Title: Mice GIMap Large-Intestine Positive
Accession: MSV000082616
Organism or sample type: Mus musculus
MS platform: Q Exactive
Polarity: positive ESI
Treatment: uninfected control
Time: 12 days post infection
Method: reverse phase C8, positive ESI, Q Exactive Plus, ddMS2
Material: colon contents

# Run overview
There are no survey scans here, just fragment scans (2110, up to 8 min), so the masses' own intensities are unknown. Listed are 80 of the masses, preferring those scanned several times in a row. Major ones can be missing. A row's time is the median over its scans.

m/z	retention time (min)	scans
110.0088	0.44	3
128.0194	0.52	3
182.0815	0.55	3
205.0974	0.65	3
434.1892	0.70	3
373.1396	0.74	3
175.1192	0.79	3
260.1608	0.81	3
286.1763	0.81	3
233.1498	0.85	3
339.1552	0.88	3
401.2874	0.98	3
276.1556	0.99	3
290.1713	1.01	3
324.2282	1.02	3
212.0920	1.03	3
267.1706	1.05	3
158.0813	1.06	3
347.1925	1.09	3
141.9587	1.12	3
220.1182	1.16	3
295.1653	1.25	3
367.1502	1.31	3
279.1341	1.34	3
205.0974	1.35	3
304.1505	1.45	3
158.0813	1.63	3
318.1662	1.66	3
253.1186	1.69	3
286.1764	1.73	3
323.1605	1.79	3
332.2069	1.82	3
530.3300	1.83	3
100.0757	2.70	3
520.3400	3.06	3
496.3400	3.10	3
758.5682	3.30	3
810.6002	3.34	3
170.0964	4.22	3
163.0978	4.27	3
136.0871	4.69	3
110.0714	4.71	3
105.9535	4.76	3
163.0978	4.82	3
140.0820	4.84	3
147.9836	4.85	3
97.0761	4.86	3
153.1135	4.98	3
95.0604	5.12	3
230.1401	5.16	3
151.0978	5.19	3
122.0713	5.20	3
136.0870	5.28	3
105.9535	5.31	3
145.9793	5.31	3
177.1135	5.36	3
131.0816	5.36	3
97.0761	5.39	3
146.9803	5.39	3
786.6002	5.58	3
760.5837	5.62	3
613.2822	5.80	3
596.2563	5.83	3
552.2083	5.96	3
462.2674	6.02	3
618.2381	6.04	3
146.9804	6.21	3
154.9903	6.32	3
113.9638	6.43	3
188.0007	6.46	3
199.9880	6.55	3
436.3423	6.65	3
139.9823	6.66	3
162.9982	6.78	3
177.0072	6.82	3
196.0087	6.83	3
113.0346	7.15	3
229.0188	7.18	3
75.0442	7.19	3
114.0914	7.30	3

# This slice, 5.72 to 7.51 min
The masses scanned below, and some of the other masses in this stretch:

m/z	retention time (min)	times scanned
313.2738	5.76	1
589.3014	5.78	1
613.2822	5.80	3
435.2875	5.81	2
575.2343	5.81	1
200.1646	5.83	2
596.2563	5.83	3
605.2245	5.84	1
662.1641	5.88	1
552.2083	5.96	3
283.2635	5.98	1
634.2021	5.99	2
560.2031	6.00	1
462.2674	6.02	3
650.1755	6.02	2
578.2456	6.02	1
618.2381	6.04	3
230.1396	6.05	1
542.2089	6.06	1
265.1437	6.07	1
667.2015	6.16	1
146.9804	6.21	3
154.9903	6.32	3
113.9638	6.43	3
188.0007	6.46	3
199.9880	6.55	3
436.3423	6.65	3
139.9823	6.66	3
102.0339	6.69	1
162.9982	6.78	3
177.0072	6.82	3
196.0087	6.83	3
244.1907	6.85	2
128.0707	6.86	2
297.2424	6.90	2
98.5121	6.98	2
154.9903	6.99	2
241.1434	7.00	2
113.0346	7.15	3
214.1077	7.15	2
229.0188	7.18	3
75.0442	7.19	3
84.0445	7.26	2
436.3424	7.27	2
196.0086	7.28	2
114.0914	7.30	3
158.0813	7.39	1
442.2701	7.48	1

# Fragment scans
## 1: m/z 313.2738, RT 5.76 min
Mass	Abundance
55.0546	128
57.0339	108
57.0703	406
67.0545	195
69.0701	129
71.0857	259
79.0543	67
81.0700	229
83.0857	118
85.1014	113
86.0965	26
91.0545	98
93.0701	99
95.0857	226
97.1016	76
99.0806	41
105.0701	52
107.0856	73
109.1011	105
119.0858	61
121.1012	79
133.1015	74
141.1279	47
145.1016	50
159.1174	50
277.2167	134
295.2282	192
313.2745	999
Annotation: Likely the lipid MG 16:0 (C19H38O4, [M+H-H2O]+). Confidence 0.86.
Annotated peaks:
55.0546 = C4H7+
57.0339 = C3H5O+
57.0703 = C4H9+
67.0545 = C5H7+
69.0701 = C5H9+
71.0857 = C5H11+
79.0543 = C6H7+
81.0700 = C6H9+
83.0857 = C6H11+
85.1014 = C6H13+
91.0545 = C7H7+
93.0701 = C7H9+
95.0857 = C7H11+
97.1016 = C7H13+
99.0806 = C6H11O+
105.0701 = C8H9+
107.0856 = C8H11+
109.1011 = C8H13+
119.0858 = C9H11+
121.1012 = C9H13+
133.1015 = C10H13+
141.1279 = C9H17O+ loss of C10H20O2
145.1016 = C11H13+
159.1174 = C12H15+
313.2745 = C19H37O3+ (precursor)

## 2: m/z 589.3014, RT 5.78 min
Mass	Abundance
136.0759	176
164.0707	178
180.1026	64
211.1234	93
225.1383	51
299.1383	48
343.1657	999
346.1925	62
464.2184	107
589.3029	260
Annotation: Tentatively C=CC1=C(C)C(CC2=NC(=Cc3[nH]c(CC4NC(=O)C(C)=C4CC)c(C)c3CCC(=O)O)C(CCC(=O)O)=C2C)NC1=O or a related isomer (C33H40N4O6, [M+H]+). Confidence 0.52. Likely class: Tetrapyrroles and derivatives.
Annotated peaks:
136.0759 = C8H10NO+
164.0707 = C9H10NO2+
180.1026 = C10H14NO2+
211.1234 = C14H15N2+
225.1383 = C15H17N2+
299.1383 = C17H19N2O3+
343.1657 = C19H23N2O4+
346.1925 = C22H24N3O+
464.2184 = C26H30N3O5+ loss of C7H11NO
589.3029 = C33H41N4O6+ (precursor)
Possible structures for C33H40N4O6 [M+H]+ (probability):
0.37 C=CC1=C(C)C(CC2=NC(=Cc3[nH]c(CC4NC(=O)C(C)=C4CC)c(C)c3CCC(=O)O)C(CCC(=O)O)=C2C)NC1=O
0.63 something else

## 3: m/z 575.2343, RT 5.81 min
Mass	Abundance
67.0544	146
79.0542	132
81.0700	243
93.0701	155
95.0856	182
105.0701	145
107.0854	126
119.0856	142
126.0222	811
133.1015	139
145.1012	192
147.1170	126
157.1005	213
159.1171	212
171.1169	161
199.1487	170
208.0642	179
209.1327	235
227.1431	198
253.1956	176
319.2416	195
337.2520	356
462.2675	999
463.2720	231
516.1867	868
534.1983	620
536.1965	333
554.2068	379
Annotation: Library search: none. No formula scored well. Low-mass fragments fit 171.1169 C13H15+, 159.1171 C12H15+, 147.1170 C11H15+, 145.1012 C11H13+, 133.1015 C10H13+, 119.0856 C9H11+, 107.0854 C8H11+, 105.0701 C8H9+, 95.0856 C7H11+, 93.0701 C7H9+, 81.0700 C6H9+, 79.0542 C6H7+, 67.0544 C5H7+.

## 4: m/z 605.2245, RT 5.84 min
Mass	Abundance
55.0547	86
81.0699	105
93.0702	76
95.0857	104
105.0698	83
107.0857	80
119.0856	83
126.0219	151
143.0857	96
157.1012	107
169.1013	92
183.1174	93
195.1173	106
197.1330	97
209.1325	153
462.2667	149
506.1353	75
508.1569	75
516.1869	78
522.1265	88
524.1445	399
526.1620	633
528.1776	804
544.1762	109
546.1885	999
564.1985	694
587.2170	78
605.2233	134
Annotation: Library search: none. Tentative formulas, best first: C31H33N4O9+, score 0.32. Low-mass fragments fit 169.1013 C13H13+, 157.1012 C12H13+, 143.0857 C11H11+, 119.0856 C9H11+, 107.0857 C8H11+, 105.0698 C8H9+, 95.0857 C7H11+, 93.0702 C7H9+, 81.0699 C6H9+, 55.0547 C4H7+.

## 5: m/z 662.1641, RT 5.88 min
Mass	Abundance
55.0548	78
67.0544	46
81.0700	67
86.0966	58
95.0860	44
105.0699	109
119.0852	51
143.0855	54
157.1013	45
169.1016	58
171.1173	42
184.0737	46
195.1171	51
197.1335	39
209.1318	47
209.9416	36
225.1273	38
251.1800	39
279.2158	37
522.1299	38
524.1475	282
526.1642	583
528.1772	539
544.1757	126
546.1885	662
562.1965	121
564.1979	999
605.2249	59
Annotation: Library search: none. No formula scored well. Low-mass fragments fit 169.1016 C13H13+, 143.0855 C11H11+, 119.0852 C9H11+, 105.0699 C8H9+, 86.0966 C5H12N+, 81.0700 C6H9+, 55.0548 C4H7+.

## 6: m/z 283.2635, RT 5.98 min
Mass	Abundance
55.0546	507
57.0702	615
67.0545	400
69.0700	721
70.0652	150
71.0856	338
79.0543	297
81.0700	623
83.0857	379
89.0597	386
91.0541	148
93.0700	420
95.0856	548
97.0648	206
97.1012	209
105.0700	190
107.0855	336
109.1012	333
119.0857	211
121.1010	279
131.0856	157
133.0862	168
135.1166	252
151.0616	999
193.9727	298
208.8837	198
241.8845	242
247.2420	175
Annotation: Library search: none. No formula scored well. Mass differences fit 2 H2O to 247.2420. Low-mass fragments fit 109.1012 C8H13+, 97.1012 C7H13+, 97.0648 C6H9O+, 95.0856 C7H11+, 89.0597 C4H9O2+, 83.0857 C6H11+, 81.0700 C6H9+, 79.0543 C6H7+, 71.0856 C5H11+, 70.0652 C4H8N+, 69.0700 C5H9+, 67.0545 C5H7+, 57.0702 C4H9+, 55.0546 C4H7+. Commonly read as 89.0597 (polyethylene glycol unit), 70.0652 (proline immonium), though other structures fit.

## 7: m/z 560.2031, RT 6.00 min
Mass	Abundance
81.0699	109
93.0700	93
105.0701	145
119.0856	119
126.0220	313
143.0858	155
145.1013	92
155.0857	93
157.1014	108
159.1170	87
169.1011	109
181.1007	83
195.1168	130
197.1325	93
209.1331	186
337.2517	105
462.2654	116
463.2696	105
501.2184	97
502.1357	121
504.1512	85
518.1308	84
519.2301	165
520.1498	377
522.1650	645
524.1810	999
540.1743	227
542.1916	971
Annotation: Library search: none. No formula scored well. Mass differences fit H2O to 542.1916, 2 H2O to 524.1810. Low-mass fragments fit 169.1011 C13H13+, 159.1170 C12H15+, 157.1014 C12H13+, 155.0857 C12H11+, 145.1013 C11H13+, 143.0858 C11H11+, 119.0856 C9H11+, 105.0701 C8H9+, 93.0700 C7H9+, 81.0699 C6H9+.

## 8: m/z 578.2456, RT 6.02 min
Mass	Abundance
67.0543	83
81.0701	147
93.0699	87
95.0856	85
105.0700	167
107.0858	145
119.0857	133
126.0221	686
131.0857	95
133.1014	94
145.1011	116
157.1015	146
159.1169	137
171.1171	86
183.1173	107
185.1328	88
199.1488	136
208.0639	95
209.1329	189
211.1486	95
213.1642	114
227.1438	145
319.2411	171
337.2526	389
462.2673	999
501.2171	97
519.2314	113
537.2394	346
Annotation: Ion formula probably C26H44NO9S2+. Confidence 0.85. Likely class: Steroids and steroid derivatives.
Annotated peaks:
67.0543 = C5H7+
81.0701 = C6H9+
93.0699 = C7H9+
95.0856 = C7H11+
105.0700 = C8H9+
107.0858 = C8H11+
119.0857 = C9H11+
126.0221 = C2H8NO3S+
131.0857 = C10H11+
133.1014 = C10H13+
145.1011 = C11H13+
157.1015 = C12H13+
159.1169 = C12H15+
171.1171 = C13H15+
183.1173 = C14H15+
185.1328 = C14H17+
199.1488 = C15H19+
208.0639 = C7H14NO4S+
209.1329 = C16H17+
211.1486 = C16H19+
213.1642 = C16H21+
227.1438 = C16H19O+
337.2526 = C24H33O+
501.2171 = C24H37O9S+ loss of C2H7NS
519.2314 = C24H41NO7S2+•

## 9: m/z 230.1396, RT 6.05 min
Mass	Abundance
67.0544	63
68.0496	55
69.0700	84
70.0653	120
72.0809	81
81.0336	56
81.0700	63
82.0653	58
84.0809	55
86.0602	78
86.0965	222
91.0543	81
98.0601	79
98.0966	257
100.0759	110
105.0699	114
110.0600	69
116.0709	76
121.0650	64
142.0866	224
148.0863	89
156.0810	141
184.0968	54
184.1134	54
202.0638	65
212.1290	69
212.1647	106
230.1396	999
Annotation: C12H16N5+; most likely C12H15N5 as [M+H]+. No structure assigned. This scan alone may not settle the call. Confidence 0.72.
Annotated peaks:
67.0544 = C5H7+ loss of C7H9N5
68.0496 = C4H6N+ loss of C8H10N4
69.0700 = C5H9+ loss of C7H7N5
70.0653 = C4H8N+ loss of C8H8N4
72.0809 = C4H10N+ loss of C8H6N4
81.0700 = C6H9+ loss of C6H7N5
82.0653 = C5H8N+ loss of C7H8N4
84.0809 = C5H10N+ loss of C7H6N4
86.0965 = C5H12N+ loss of C7H4N4
91.0543 = C7H7+ loss of C5H9N5
98.0966 = C6H12N+ loss of C6H4N4
105.0699 = C8H9+ loss of C4H7N5
148.0863 = C8H10N3+ loss of C4H6N2
230.1396 = C12H16N5+ (precursor)
Possible structures for C12H15N5 [M+H]+ (probability):
0.39 Cc1cc(Nc2cc(C)nc(C)n2)nc(C)n1
0.06 Cc1cc(C)nc(Nc2nc(C)cc(C)n2)n1
0.55 something else

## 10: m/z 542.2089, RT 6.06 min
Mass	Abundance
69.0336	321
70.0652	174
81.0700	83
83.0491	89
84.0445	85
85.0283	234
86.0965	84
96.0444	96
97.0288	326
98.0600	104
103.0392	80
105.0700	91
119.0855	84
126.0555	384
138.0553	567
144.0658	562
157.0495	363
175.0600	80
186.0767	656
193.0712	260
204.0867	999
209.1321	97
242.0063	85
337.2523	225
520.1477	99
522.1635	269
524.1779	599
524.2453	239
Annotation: Ion formula probably C21H36NO15+. Confidence 0.80. Likely class: Organooxygen compounds.
Annotated peaks:
69.0336 = C4H5O+
70.0652 = C4H8N+
81.0700 = C6H9+
83.0491 = C5H7O+
84.0445 = C4H6NO+
85.0283 = C4H5O2+
86.0965 = C5H12N+
96.0444 = C5H6NO+
97.0288 = C5H5O2+
98.0600 = C5H8NO+
103.0392 = C4H7O3+
105.0700 = C8H9+
119.0855 = C9H11+
126.0555 = C6H8NO2+
138.0553 = C7H8NO2+
144.0658 = C6H10NO3+
157.0495 = C7H9O4+
175.0600 = C7H11O5+
186.0767 = C8H12NO4+
193.0712 = C7H13O6+
204.0867 = C8H14NO5+
209.1321 = C16H17+

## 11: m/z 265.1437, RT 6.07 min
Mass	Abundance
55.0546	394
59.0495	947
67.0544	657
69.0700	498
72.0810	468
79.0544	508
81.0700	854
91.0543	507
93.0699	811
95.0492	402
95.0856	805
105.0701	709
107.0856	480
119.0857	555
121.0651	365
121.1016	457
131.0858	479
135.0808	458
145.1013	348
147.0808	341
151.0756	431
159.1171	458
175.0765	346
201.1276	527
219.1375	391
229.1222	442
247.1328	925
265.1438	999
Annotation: C15H21O4+; most likely C15H20O4 as [M+H]+. No structure assigned. Confidence 0.82.
Annotated peaks:
55.0546 = C4H7+
59.0495 = C3H7O+
67.0544 = C5H7+ loss of C10H14O4
69.0700 = C5H9+ loss of C10H12O4
79.0544 = C6H7+ loss of C9H14O4
81.0700 = C6H9+ loss of C9H12O4
91.0543 = C7H7+ loss of C8H14O4
93.0699 = C7H9+ loss of C8H12O4
95.0492 = C6H7O+ loss of C9H14O3
95.0856 = C7H11+ loss of C8H10O4
105.0701 = C8H9+ loss of C7H12O4
107.0856 = C8H11+ loss of C7H10O4
119.0857 = C9H11+ loss of C6H10O4
121.0651 = C8H9O+ loss of C7H12O3
121.1016 = C9H13+ loss of C6H8O4
131.0858 = C10H11+ loss of C5H10O4
135.0808 = C9H11O+ loss of C6H10O3
145.1013 = C11H13+ loss of C4H8O4
147.0808 = C10H11O+ loss of C5H10O3
151.0756 = C9H11O2+ loss of C6H10O2
159.1171 = C12H15+ loss of C3H6O4
175.0765 = C11H11O2+ loss of C4H10O2
201.1276 = C14H17O+ loss of CH2O2 + H2O
219.1375 = C14H19O2+ loss of CH2O2
229.1222 = C15H17O2+ loss of 2 H2O
247.1328 = C15H19O3+ loss of H2O
265.1438 = C15H21O4+ (precursor)

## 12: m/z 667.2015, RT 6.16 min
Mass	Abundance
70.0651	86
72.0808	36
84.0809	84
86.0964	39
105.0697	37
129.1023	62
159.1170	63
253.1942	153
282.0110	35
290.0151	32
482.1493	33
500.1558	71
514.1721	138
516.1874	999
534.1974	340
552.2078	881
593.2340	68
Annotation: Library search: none. No formula scored well. Low-mass fragments fit 159.1170 C12H15+, 129.1023 C6H13N2O+, 84.0809 C5H10N+, 70.0651 C4H8N+.

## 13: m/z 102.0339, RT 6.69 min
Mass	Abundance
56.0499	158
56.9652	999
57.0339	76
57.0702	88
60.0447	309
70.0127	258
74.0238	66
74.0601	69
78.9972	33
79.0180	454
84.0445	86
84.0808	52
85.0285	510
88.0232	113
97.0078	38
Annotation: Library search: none. No formula scored well.

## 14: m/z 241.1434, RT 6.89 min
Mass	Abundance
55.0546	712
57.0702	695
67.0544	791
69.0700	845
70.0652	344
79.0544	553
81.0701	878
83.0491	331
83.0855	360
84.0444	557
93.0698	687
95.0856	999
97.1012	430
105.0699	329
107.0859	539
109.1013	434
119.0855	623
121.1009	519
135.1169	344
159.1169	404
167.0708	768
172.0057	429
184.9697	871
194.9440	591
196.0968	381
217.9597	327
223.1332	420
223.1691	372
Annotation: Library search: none. No formula scored well. Mass differences fit H2O to 223.1332, C5H8O4 to 109.1013, C6H10O4 to 95.0856. Low-mass fragments fit 167.0708 C9H11O3+, 135.1169 C10H15+, 121.1009 C9H13+, 119.0855 C9H11+, 109.1013 C8H13+, 107.0859 C8H11+, 105.0699 C8H9+, 97.1012 C7H13+, 95.0856 C7H11+, 93.0698 C7H9+, 83.0855 C6H11+, 83.0491 C5H7O+, 81.0701 C6H9+, 79.0544 C6H7+, 70.0652 C4H8N+, 69.0700 C5H9+, 67.0544 C5H7+, 57.0702 C4H9+, 55.0546 C4H7+. Commonly read as 70.0652 (proline immonium), though other structures fit.

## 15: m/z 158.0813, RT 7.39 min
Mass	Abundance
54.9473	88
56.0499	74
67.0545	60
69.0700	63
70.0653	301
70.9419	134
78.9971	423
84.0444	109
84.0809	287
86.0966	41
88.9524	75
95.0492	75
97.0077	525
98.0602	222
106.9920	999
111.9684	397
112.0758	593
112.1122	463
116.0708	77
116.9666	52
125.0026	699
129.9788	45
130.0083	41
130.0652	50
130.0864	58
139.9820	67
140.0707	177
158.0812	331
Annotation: Composition C7H12NO3+; not identified further. Some main peaks are unassigned, so the spectrum may be mixed.

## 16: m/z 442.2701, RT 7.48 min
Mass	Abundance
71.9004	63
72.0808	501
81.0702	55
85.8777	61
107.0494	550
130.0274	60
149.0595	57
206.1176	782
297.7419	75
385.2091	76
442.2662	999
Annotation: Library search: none. Tentative formulas, best first: C25H36N3O4+, score 0.79. The first would be C25H35N3O4 as [M+H]+. Under C25H36N3O4+: fragment formulas: 206.1176 C12H16NO2+, 149.0595 C9H9O2+, 107.0494 C7H7O+, 81.0702 C6H9+, 72.0808 C4H10N+.

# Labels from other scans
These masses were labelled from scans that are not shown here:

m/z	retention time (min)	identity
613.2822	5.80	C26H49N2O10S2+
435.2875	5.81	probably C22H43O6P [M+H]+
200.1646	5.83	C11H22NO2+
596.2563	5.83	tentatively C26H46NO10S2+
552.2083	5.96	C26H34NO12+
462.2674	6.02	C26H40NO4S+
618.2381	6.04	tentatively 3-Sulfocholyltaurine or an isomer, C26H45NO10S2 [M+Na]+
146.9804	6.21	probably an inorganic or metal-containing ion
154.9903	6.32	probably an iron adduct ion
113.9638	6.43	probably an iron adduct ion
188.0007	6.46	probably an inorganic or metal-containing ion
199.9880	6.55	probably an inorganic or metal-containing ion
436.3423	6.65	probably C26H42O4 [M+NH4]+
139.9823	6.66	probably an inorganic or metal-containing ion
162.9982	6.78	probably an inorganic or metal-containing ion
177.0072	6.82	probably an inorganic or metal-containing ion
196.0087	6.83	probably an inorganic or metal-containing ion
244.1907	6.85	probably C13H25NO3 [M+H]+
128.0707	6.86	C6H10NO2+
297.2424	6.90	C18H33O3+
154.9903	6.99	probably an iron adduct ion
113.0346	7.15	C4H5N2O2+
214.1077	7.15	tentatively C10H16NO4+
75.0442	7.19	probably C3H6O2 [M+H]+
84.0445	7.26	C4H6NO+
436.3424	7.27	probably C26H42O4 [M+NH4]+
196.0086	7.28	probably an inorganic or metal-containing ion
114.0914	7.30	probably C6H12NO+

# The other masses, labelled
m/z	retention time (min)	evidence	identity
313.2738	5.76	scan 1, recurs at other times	likely MG 16:0, C19H38O4 [M+H-H2O]+ (perhaps background, or a peak's tail)
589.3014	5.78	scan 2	tentatively C=CC1=C(C)C(CC2=NC(=Cc3[nH]c(CC4NC(=O)C(C)=C4CC)c(C)c3CCC(=O)O)C(CCC(=O)O)=C2C)NC1=O or an isomer, C33H40N4O6 [M+H]+
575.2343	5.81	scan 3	unknown
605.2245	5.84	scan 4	unknown
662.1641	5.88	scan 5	unknown
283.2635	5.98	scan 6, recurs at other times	unknown (perhaps background, or a peak's tail)
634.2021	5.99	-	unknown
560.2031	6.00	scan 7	unknown
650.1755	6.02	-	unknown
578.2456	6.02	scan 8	tentatively C26H44NO9S2+
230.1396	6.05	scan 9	probably C12H15N5 [M+H]+
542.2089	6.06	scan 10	tentatively C21H36NO15+
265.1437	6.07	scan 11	probably C15H20O4 [M+H]+
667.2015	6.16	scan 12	unknown
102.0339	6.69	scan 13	unknown
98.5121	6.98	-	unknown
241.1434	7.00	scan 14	unknown
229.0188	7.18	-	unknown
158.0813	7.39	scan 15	probably C7H12NO3+ (the spectrum may be mixed)
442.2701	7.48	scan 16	unknown